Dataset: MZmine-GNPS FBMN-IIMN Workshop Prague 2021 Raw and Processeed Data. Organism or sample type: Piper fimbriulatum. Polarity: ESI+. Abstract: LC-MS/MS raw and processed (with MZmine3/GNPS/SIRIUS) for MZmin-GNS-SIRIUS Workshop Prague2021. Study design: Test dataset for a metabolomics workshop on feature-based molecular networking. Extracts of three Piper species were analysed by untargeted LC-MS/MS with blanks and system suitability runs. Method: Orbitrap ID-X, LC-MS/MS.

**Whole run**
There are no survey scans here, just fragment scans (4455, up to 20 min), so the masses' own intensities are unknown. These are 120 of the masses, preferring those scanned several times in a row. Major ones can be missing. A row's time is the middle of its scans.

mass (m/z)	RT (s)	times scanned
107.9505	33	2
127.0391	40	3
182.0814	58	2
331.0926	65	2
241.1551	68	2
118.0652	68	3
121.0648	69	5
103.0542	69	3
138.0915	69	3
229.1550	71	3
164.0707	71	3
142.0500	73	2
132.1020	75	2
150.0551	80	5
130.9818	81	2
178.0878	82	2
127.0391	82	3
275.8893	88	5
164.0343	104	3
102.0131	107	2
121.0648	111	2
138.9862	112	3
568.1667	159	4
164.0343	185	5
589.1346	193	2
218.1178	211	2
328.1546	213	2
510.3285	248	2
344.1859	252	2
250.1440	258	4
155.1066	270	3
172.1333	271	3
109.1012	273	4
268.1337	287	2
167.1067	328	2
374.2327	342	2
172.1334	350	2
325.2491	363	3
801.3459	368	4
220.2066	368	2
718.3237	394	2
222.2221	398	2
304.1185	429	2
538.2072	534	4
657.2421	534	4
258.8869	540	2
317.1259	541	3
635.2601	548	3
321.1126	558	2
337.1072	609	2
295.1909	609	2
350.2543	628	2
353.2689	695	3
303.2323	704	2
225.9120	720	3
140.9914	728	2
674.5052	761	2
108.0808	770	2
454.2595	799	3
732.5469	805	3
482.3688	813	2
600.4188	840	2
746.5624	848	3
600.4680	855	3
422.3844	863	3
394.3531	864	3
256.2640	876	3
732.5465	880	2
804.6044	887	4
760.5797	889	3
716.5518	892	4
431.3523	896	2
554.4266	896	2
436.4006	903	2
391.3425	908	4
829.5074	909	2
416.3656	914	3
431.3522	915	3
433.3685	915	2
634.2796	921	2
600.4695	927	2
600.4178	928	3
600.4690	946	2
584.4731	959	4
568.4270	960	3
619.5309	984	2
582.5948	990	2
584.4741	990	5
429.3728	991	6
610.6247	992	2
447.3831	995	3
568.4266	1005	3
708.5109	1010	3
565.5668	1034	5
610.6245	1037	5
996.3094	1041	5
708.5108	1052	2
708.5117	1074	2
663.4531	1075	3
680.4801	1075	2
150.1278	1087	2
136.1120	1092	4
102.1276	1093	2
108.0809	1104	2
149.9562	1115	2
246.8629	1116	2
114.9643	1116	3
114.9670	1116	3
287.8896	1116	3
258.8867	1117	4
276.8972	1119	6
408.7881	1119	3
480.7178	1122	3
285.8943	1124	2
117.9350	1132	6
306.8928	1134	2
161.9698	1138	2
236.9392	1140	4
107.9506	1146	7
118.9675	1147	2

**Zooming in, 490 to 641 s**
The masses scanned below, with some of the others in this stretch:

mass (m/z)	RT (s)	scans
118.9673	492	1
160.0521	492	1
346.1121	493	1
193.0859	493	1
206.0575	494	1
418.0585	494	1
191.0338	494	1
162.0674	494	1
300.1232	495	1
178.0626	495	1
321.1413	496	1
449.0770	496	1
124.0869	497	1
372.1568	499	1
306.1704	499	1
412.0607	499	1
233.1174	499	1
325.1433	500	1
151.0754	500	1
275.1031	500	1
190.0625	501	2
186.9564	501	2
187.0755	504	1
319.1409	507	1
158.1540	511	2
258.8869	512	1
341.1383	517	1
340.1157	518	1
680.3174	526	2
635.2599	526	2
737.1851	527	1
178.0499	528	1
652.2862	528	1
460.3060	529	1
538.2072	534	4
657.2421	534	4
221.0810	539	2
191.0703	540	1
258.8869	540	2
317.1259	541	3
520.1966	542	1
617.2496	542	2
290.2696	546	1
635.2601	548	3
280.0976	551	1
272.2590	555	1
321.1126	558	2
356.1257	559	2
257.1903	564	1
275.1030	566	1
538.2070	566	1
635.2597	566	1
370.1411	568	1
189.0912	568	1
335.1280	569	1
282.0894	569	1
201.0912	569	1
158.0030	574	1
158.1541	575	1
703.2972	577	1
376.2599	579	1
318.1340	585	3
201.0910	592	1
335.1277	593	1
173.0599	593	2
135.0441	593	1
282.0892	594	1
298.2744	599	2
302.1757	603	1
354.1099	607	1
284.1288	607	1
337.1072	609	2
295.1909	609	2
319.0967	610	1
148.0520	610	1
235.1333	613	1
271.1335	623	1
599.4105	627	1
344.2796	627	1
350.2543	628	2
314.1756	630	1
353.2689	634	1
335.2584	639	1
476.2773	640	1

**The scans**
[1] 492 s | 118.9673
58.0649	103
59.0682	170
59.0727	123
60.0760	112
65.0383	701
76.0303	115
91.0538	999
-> No formula scored well. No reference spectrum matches.

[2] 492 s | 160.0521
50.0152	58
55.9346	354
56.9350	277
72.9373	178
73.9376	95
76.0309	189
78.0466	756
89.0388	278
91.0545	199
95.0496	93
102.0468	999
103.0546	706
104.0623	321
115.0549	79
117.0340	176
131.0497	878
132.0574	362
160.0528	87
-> Losses from the precursor: CO to 132.0574. Small ions: 103.0546 C8H7+, 91.0545 C7H7+, 89.0388 C7H5+. Commonly read as 91.0545 (benzyl or tropylium), though other structures fit. No formula scored well. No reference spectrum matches.

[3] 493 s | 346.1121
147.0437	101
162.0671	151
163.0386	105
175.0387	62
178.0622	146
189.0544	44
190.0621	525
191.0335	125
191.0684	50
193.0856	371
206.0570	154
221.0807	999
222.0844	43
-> Ion formula probably C18H20NO4S+. Confidence 0.59.
Assigned peaks: 147.0437 = C9H7O2+; 162.0671 = C10H10O2+•; 163.0386 = C9H7O3+; 175.0387 = C10H7O3+; 178.0622 = C10H10O3+•; 189.0544 = C11H9O3+; 190.0621 = C11H10O3+•; 191.0335 = C10H7O4+; 193.0856 = C11H13O3+; 206.0570 = C11H10O4+•; 221.0807 = C12H13O4+

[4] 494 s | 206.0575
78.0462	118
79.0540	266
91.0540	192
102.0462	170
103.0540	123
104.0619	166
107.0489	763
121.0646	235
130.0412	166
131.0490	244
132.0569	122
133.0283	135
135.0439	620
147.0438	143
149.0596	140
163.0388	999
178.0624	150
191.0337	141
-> Reads as calcium adduct ion (CaC5H14N2O4+). Confidence 0.56.

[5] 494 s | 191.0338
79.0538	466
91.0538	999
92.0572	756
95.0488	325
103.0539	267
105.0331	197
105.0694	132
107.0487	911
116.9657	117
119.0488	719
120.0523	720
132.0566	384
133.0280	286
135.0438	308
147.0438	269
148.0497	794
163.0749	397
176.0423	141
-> Likely formula C10H6O4 ([M+H]+, ion C10H7O4+). Confidence 0.78.
Assigned peaks: 91.0538 = C7H7+; 103.0539 = C8H7+; 105.0331 = C7H5O+; 107.0487 = C7H7O+; 119.0488 = C8H7O+; 133.0280 = C8H5O2+; 135.0438 = C8H7O2+; 147.0438 = C9H7O2+

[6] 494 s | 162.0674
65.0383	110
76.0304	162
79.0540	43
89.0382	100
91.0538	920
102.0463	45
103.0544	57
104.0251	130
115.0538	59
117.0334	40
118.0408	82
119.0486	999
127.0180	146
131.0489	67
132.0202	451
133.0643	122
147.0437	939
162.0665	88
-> Small ions: 115.0538 C9H7+, 103.0544 C8H7+, 91.0538 C7H7+, 89.0382 C7H5+, 65.0383 C5H5+. Commonly read as 91.0538 (benzyl or tropylium), though other structures fit. No formula scored well. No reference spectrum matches.

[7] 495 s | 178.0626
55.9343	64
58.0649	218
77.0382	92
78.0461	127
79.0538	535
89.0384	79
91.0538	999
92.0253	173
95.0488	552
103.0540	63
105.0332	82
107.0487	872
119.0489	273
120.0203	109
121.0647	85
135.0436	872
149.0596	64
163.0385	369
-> Small ions: 121.0647 C8H9O+, 107.0487 C7H7O+, 103.0540 C8H7+, 95.0488 C6H7O+, 89.0384 C7H5+, 79.0538 C6H7+, 77.0382 C6H5+, 58.0649 C3H8N+. No formula scored well. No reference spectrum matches.

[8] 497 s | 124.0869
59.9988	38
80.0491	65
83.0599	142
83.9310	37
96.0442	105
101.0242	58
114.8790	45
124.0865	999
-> The ion is C6H10N3+.

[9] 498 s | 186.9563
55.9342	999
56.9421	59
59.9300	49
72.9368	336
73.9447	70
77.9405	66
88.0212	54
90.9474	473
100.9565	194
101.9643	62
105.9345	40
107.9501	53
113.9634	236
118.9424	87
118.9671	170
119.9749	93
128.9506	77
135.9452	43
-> Likely inorganic or metal-containing ion. Confidence 0.80.

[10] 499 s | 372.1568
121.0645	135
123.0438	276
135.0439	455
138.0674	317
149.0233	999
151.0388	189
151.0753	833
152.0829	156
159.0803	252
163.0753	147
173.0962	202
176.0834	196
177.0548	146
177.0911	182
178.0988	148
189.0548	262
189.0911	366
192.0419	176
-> Reads as calcium adduct ion (CaC15H28N2O6+). Confidence 0.60.

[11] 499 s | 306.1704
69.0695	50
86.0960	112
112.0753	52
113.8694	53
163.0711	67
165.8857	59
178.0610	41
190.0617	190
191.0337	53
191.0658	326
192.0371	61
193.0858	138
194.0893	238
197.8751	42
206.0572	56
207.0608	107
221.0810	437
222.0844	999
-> The ion is C17H24NO4+. Much of the strong signal is not assigned to this ion.

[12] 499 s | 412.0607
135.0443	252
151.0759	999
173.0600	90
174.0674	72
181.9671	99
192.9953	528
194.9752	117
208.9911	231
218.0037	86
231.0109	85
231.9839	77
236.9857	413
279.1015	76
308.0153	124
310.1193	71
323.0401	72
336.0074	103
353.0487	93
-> Tentative formulas, best first: C16H15FN3O7S+ 0.32. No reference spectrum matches.

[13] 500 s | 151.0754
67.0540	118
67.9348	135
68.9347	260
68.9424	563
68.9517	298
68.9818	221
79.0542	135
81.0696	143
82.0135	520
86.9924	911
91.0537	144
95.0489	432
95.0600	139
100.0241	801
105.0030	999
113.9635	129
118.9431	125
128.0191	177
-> The ion is C9H11O2+. Much of the strong signal is not assigned to this ion.

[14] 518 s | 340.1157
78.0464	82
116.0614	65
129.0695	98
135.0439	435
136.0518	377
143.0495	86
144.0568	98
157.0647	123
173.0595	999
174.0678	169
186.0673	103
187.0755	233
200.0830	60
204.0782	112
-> Ion formula probably C17H19NNaO5+. Another ion of the same compound would help confirm this. Confidence 0.77.
Assigned peaks: 129.0695 = C10H9+; 135.0439 = C8H7O2+; 136.0518 = C8H8O2+•; 143.0495 = C10H7O+; 157.0647 = C11H9O+; 173.0595 = C11H9O2+; 174.0678 = C11H10O2+•; 186.0673 = C12H10O2+•; 187.0755 = C12H11O2+; 204.0782 = C13H11NNa+

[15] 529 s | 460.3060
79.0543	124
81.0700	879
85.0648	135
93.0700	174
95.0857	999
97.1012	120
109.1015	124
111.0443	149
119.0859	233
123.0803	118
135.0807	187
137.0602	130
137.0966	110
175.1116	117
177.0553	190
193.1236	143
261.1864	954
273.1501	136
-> Likely formula C27H38O5 ([M+NH4]+, ion C27H42NO5+). Confidence 0.83.
Assigned peaks: 79.0543 = C6H7+; 81.0700 = C6H9+; 85.0648 = C5H9O+; 93.0700 = C7H9+; 95.0857 = C7H11+; 97.1012 = C7H13+; 109.1015 = C8H13+; 111.0443 = C6H7O2+; 119.0859 = C9H11+; 123.0803 = C8H11O+; 135.0807 = C9H11O+; 137.0602 = C8H9O2+; 137.0966 = C9H13O+; 175.1116 = C12H15O+

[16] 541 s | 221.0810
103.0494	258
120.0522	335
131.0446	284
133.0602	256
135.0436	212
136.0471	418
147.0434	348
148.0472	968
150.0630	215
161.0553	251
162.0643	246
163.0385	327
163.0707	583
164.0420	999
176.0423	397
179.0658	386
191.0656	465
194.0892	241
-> The ion is C12H13O4+. Possibly formed in the source. Much of the strong signal is not assigned to this ion.

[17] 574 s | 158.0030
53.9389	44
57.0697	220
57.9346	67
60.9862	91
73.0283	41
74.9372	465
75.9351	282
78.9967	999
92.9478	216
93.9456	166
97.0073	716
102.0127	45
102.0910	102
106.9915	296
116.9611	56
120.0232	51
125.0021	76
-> No formula scored well. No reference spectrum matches.

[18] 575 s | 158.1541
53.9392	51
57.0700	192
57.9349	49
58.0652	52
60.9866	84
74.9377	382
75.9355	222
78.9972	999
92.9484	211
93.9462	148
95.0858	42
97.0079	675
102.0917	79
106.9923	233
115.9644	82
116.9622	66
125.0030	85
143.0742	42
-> Ion formula probably C9H20NO+. Much of the strong signal is not assigned to this ion.

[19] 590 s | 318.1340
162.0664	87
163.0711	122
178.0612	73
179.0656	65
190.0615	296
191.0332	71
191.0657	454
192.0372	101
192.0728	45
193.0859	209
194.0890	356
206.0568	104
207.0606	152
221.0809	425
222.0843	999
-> The ion is C17H20NO5+. Much of the strong signal is not assigned to this ion.

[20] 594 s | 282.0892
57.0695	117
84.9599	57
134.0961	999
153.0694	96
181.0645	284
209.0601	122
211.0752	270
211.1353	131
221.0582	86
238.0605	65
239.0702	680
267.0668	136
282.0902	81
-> Small ions: 134.0961 C9H12N+, 57.0695 C4H9+. Tentative formulas, best first: C14H17ClNO3+ 0.14; C13H17NO4P+ 0.08. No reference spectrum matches.

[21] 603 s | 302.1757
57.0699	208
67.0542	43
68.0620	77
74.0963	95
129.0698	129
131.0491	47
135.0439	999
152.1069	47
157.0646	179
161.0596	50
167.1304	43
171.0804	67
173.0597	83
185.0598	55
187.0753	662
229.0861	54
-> Level 3: related to the [M+H]+ ion of 4,5-Dihydropiperlonguminine, CC(C)CNC(=O)C=CCCc1ccc2c(c1)OCO2, with +C2H2 (+26.0157 Da). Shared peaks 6, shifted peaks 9. Formula C18H23NO3, [M+H]+. The formula is firmer than the structure.
Assigned peaks: 57.0699 = C4H9+; 74.0963 = C4H12N+; 129.0698 = C10H9+; 131.0491 = C9H7O+; 135.0439 = C8H7O2+; 152.1069 = C9H14NO+; 157.0646 = C11H9O+; 161.0596 = C10H9O2+; 171.0804 = C12H11O+; 187.0753 = C12H11O2+; 229.0861 = C14H13O3+

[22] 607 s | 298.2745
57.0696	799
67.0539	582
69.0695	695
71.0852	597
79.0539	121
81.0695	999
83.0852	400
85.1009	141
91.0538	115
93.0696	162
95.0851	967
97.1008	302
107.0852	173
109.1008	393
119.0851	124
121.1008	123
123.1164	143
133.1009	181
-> The ion is C18H36NO2+. Confidence 1.00.
Assigned peaks: 57.0696 = C4H9+; 67.0539 = C5H7+; 69.0695 = C5H9+; 71.0852 = C5H11+; 79.0539 = C6H7+; 81.0695 = C6H9+; 83.0852 = C6H11+; 85.1009 = C6H13+; 91.0538 = C7H7+; 93.0696 = C7H9+; 95.0851 = C7H11+; 97.1008 = C7H13+; 107.0852 = C8H11+; 109.1008 = C8H13+; 119.0851 = C9H11+; 121.1008 = C9H13+; 123.1164 = C9H15+; 133.1009 = C10H13+

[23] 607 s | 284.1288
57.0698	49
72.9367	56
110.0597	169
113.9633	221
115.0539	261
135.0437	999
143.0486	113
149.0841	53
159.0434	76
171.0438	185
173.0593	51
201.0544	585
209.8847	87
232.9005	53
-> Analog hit: Piperine | O=C(C=CC=Cc1ccc2c(c1)OCO2)N1CCCCC1 | [M+H]+ | delta -2.0157 | -H2. 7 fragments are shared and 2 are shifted. That gives C17H17NO3 ([M+H]+). Most simply two fewer hydrogens (one more ring or double bond), position undetermined. The scaffold is a hypothesis.
Assigned peaks: 110.0597 = C6H8NO+; 115.0539 = C9H7+; 135.0437 = C8H7O2+; 143.0486 = C10H7O+; 159.0434 = C10H7O2+; 171.0438 = C11H7O2+; 173.0593 = C11H9O2+; 201.0544 = C12H9O3+

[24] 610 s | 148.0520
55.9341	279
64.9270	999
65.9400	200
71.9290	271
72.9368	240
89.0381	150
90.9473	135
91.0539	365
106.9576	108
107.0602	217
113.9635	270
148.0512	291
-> Small ions: 91.0539 C7H7+, 89.0381 C7H5+. Commonly read as 91.0539 (benzyl or tropylium), though other structures fit. No formula scored well. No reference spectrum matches.

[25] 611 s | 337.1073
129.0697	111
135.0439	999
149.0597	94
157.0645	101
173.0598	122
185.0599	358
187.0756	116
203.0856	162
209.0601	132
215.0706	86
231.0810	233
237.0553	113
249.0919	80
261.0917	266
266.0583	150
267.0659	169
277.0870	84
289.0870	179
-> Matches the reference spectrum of Sesamin. Formula C20H18O6, ion [M+H-H2O]+, structure c1cc2c(cc1C1OCC3C(c4ccc5c(c4)OCO5)OCC13)OCO2.
Assigned peaks: 129.0697 = C10H9+; 135.0439 = C8H7O2+; 149.0597 = C9H9O2+; 157.0645 = C11H9O+; 173.0598 = C11H9O2+; 185.0599 = C12H9O2+; 187.0756 = C12H11O2+; 203.0856 = C16H11+; 209.0601 = C14H9O2+; 215.0706 = C13H11O3+

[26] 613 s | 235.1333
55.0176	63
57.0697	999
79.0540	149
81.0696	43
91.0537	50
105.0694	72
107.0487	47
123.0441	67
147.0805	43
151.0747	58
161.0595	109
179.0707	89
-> Likely formula C14H18O3 ([M+H]+, ion C14H19O3+). Confidence 0.72.
Assigned peaks: 55.0176 = C3H3O+; 57.0697 = C4H9+; 79.0540 = C6H7+; 81.0696 = C6H9+; 91.0537 = C7H7+; 105.0694 = C8H9+; 107.0487 = C7H7O+; 123.0441 = C7H7O2+; 147.0805 = C10H11O+; 151.0747 = C9H11O2+; 161.0595 = C10H9O2+; 179.0707 = C10H11O3+

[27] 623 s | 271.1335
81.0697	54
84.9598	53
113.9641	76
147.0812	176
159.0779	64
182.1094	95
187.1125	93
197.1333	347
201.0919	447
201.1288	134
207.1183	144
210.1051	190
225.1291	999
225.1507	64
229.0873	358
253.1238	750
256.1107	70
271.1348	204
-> Losses from the precursor: C2H2O3 to 197.1333. Small ions: 81.0697 C6H9+. No formula scored well. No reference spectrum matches.

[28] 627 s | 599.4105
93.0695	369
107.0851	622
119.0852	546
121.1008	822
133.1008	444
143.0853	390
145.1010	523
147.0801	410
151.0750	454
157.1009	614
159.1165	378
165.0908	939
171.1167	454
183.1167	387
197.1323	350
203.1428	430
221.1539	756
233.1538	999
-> The ion is C40H55O4+. Confidence 0.99. Likely class: Prenol lipids.
Assigned peaks: 93.0695 = C7H9+; 107.0851 = C8H11+; 119.0852 = C9H11+; 121.1008 = C9H13+; 133.1008 = C10H13+; 143.0853 = C11H11+; 145.1010 = C11H13+; 147.0801 = C10H11O+; 151.0750 = C9H11O2+; 157.1009 = C12H13+; 159.1165 = C12H15+; 165.0908 = C10H13O2+; 171.1167 = C13H15+; 183.1167 = C14H15+; 197.1323 = C15H17+; 203.1428 = C14H19O+; 221.1539 = C14H21O2+; 233.1538 = C15H21O2+

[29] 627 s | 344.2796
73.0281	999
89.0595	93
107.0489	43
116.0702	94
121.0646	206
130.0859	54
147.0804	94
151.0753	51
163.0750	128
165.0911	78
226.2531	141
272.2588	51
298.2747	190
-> Ion formula probably C19H38NO4+. Confidence 0.74.
Assigned peaks: 73.0281 = C3H5O2+; 107.0489 = C7H7O+; 116.0702 = C5H10NO2+; 121.0646 = C8H9O+; 130.0859 = C6H12NO2+; 147.0804 = C10H11O+; 151.0753 = C9H11O2+; 163.0750 = C10H11O2+; 165.0911 = C10H13O2+; 226.2531 = C15H32N+

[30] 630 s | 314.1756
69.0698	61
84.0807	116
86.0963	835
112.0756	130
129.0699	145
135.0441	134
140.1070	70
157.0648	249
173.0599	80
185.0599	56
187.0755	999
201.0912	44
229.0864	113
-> The ion is C19H24NO3+. Confidence 0.95. Likely class: Benzodioxoles.
Assigned peaks: 69.0698 = C5H9+; 84.0807 = C5H10N+; 86.0963 = C5H12N+; 112.0756 = C6H10NO+; 129.0699 = C10H9+; 135.0441 = C8H7O2+; 140.1070 = C8H14NO+; 157.0648 = C11H9O+; 173.0599 = C11H9O2+; 185.0599 = C12H9O2+; 187.0755 = C12H11O2+; 201.0912 = C13H13O2+

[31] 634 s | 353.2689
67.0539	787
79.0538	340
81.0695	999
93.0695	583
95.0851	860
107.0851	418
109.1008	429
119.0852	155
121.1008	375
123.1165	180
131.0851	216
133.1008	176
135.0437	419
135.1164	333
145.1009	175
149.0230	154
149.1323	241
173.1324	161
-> [M+H]+ of MG 18:3, C21H36O4. Confidence 0.92.
Assigned peaks: 67.0539 = C5H7+; 79.0538 = C6H7+; 81.0695 = C6H9+; 93.0695 = C7H9+; 95.0851 = C7H11+; 107.0851 = C8H11+; 109.1008 = C8H13+; 119.0852 = C9H11+; 121.1008 = C9H13+; 123.1165 = C9H15+; 131.0851 = C10H11+; 133.1008 = C10H13+; 135.0437 = C8H7O2+; 135.1164 = C10H15+; 145.1009 = C11H13+; 149.1323 = C11H17+; 173.1324 = C13H17+

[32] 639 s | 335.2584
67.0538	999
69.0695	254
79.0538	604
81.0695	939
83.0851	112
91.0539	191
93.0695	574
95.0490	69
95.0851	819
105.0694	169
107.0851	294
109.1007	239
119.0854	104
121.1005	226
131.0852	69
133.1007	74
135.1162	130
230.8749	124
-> Elutes with scan 31, and the two masses fit one molecule, C21H36O4, as [M+H]+ there and [M+H-H2O]+ here. The ion is then C21H35O3+.
Assigned peaks: 67.0538 = C5H7+; 69.0695 = C5H9+; 79.0538 = C6H7+; 81.0695 = C6H9+; 83.0851 = C6H11+; 91.0539 = C7H7+; 93.0695 = C7H9+; 95.0490 = C6H7O+; 95.0851 = C7H11+; 105.0694 = C8H9+; 107.0851 = C8H11+; 109.1007 = C8H13+; 119.0854 = C9H11+; 121.1005 = C9H13+; 131.0852 = C10H11+; 133.1007 = C10H13+; 135.1162 = C10H15+

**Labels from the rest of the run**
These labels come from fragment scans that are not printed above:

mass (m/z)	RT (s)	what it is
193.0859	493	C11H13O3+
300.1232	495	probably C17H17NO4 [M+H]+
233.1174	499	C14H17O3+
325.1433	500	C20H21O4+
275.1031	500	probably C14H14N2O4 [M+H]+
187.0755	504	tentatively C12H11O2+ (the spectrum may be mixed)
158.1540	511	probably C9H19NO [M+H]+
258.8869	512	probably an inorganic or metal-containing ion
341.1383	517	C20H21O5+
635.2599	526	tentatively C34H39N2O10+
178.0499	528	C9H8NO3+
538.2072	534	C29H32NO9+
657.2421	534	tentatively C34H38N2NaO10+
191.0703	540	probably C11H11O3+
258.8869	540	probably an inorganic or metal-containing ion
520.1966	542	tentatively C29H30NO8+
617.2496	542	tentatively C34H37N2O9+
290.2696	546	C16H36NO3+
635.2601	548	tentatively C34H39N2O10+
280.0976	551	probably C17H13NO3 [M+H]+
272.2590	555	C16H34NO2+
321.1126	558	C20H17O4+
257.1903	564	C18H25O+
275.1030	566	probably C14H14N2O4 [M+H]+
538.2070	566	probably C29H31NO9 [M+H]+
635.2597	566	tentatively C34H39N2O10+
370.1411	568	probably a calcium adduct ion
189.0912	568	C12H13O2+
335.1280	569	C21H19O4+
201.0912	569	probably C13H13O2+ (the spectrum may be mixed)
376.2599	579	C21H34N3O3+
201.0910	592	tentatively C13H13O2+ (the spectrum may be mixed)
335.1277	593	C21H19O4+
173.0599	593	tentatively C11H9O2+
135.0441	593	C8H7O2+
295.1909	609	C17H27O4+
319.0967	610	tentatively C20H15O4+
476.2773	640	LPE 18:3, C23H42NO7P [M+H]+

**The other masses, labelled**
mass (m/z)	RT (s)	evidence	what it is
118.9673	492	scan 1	not assigned
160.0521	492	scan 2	not assigned
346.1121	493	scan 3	tentatively C18H20NO4S+
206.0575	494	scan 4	probably a calcium adduct ion
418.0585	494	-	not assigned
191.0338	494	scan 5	probably C10H6O4 [M+H]+
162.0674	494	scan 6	not assigned
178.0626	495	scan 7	not assigned
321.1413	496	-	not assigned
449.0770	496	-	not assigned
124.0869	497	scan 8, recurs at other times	probably C6H10N3+ (perhaps background, or a peak's tail)
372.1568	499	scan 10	probably a calcium adduct ion
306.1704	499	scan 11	probably C17H24NO4+ (the spectrum may be mixed)
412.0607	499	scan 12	not assigned
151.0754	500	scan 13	probably C9H11O2+ (the spectrum may be mixed)
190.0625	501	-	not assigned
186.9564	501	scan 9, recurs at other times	probably an inorganic or metal-containing ion (perhaps background, or a peak's tail)
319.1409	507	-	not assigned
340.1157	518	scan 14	tentatively C17H19NNaO5+
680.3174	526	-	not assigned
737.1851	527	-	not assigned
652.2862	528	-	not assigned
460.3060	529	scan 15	probably C27H38O5 [M+NH4]+
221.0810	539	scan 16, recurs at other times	probably C12H13O4+ (the spectrum may be mixed) (perhaps background, or a peak's tail)
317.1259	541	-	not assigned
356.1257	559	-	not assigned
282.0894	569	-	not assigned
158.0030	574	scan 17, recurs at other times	not assigned (perhaps background, or a peak's tail)
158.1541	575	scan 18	tentatively C9H20NO+ (the spectrum may be mixed)
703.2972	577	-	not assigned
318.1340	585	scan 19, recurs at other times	probably C17H20NO5+ (the spectrum may be mixed) (perhaps background, or a peak's tail)
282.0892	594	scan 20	not assigned
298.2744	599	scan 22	C18H36NO2+
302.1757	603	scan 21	probably C18H23NO3 [M+H]+
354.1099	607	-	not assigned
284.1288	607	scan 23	probably C17H17NO3 [M+H]+
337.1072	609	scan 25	putatively Sesamin, C20H18O6 [M+H-H2O]+
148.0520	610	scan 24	not assigned
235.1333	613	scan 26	probably C14H18O3 [M+H]+
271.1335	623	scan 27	not assigned
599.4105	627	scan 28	C40H55O4+
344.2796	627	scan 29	tentatively C19H38NO4+
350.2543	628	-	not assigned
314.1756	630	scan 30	C19H24NO3+
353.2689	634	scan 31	MG 18:3, C21H36O4 [M+H]+
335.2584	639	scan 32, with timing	probably [M+H-H2O]+ of the molecule that gives 353.2689 (MG 18:3)

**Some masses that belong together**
- At 634 s, 2 masses probably come from one molecule, MG 18:3 (C21H36O4): 353.2689 [M+H]+ and 335.2584 [M+H-H2O]+.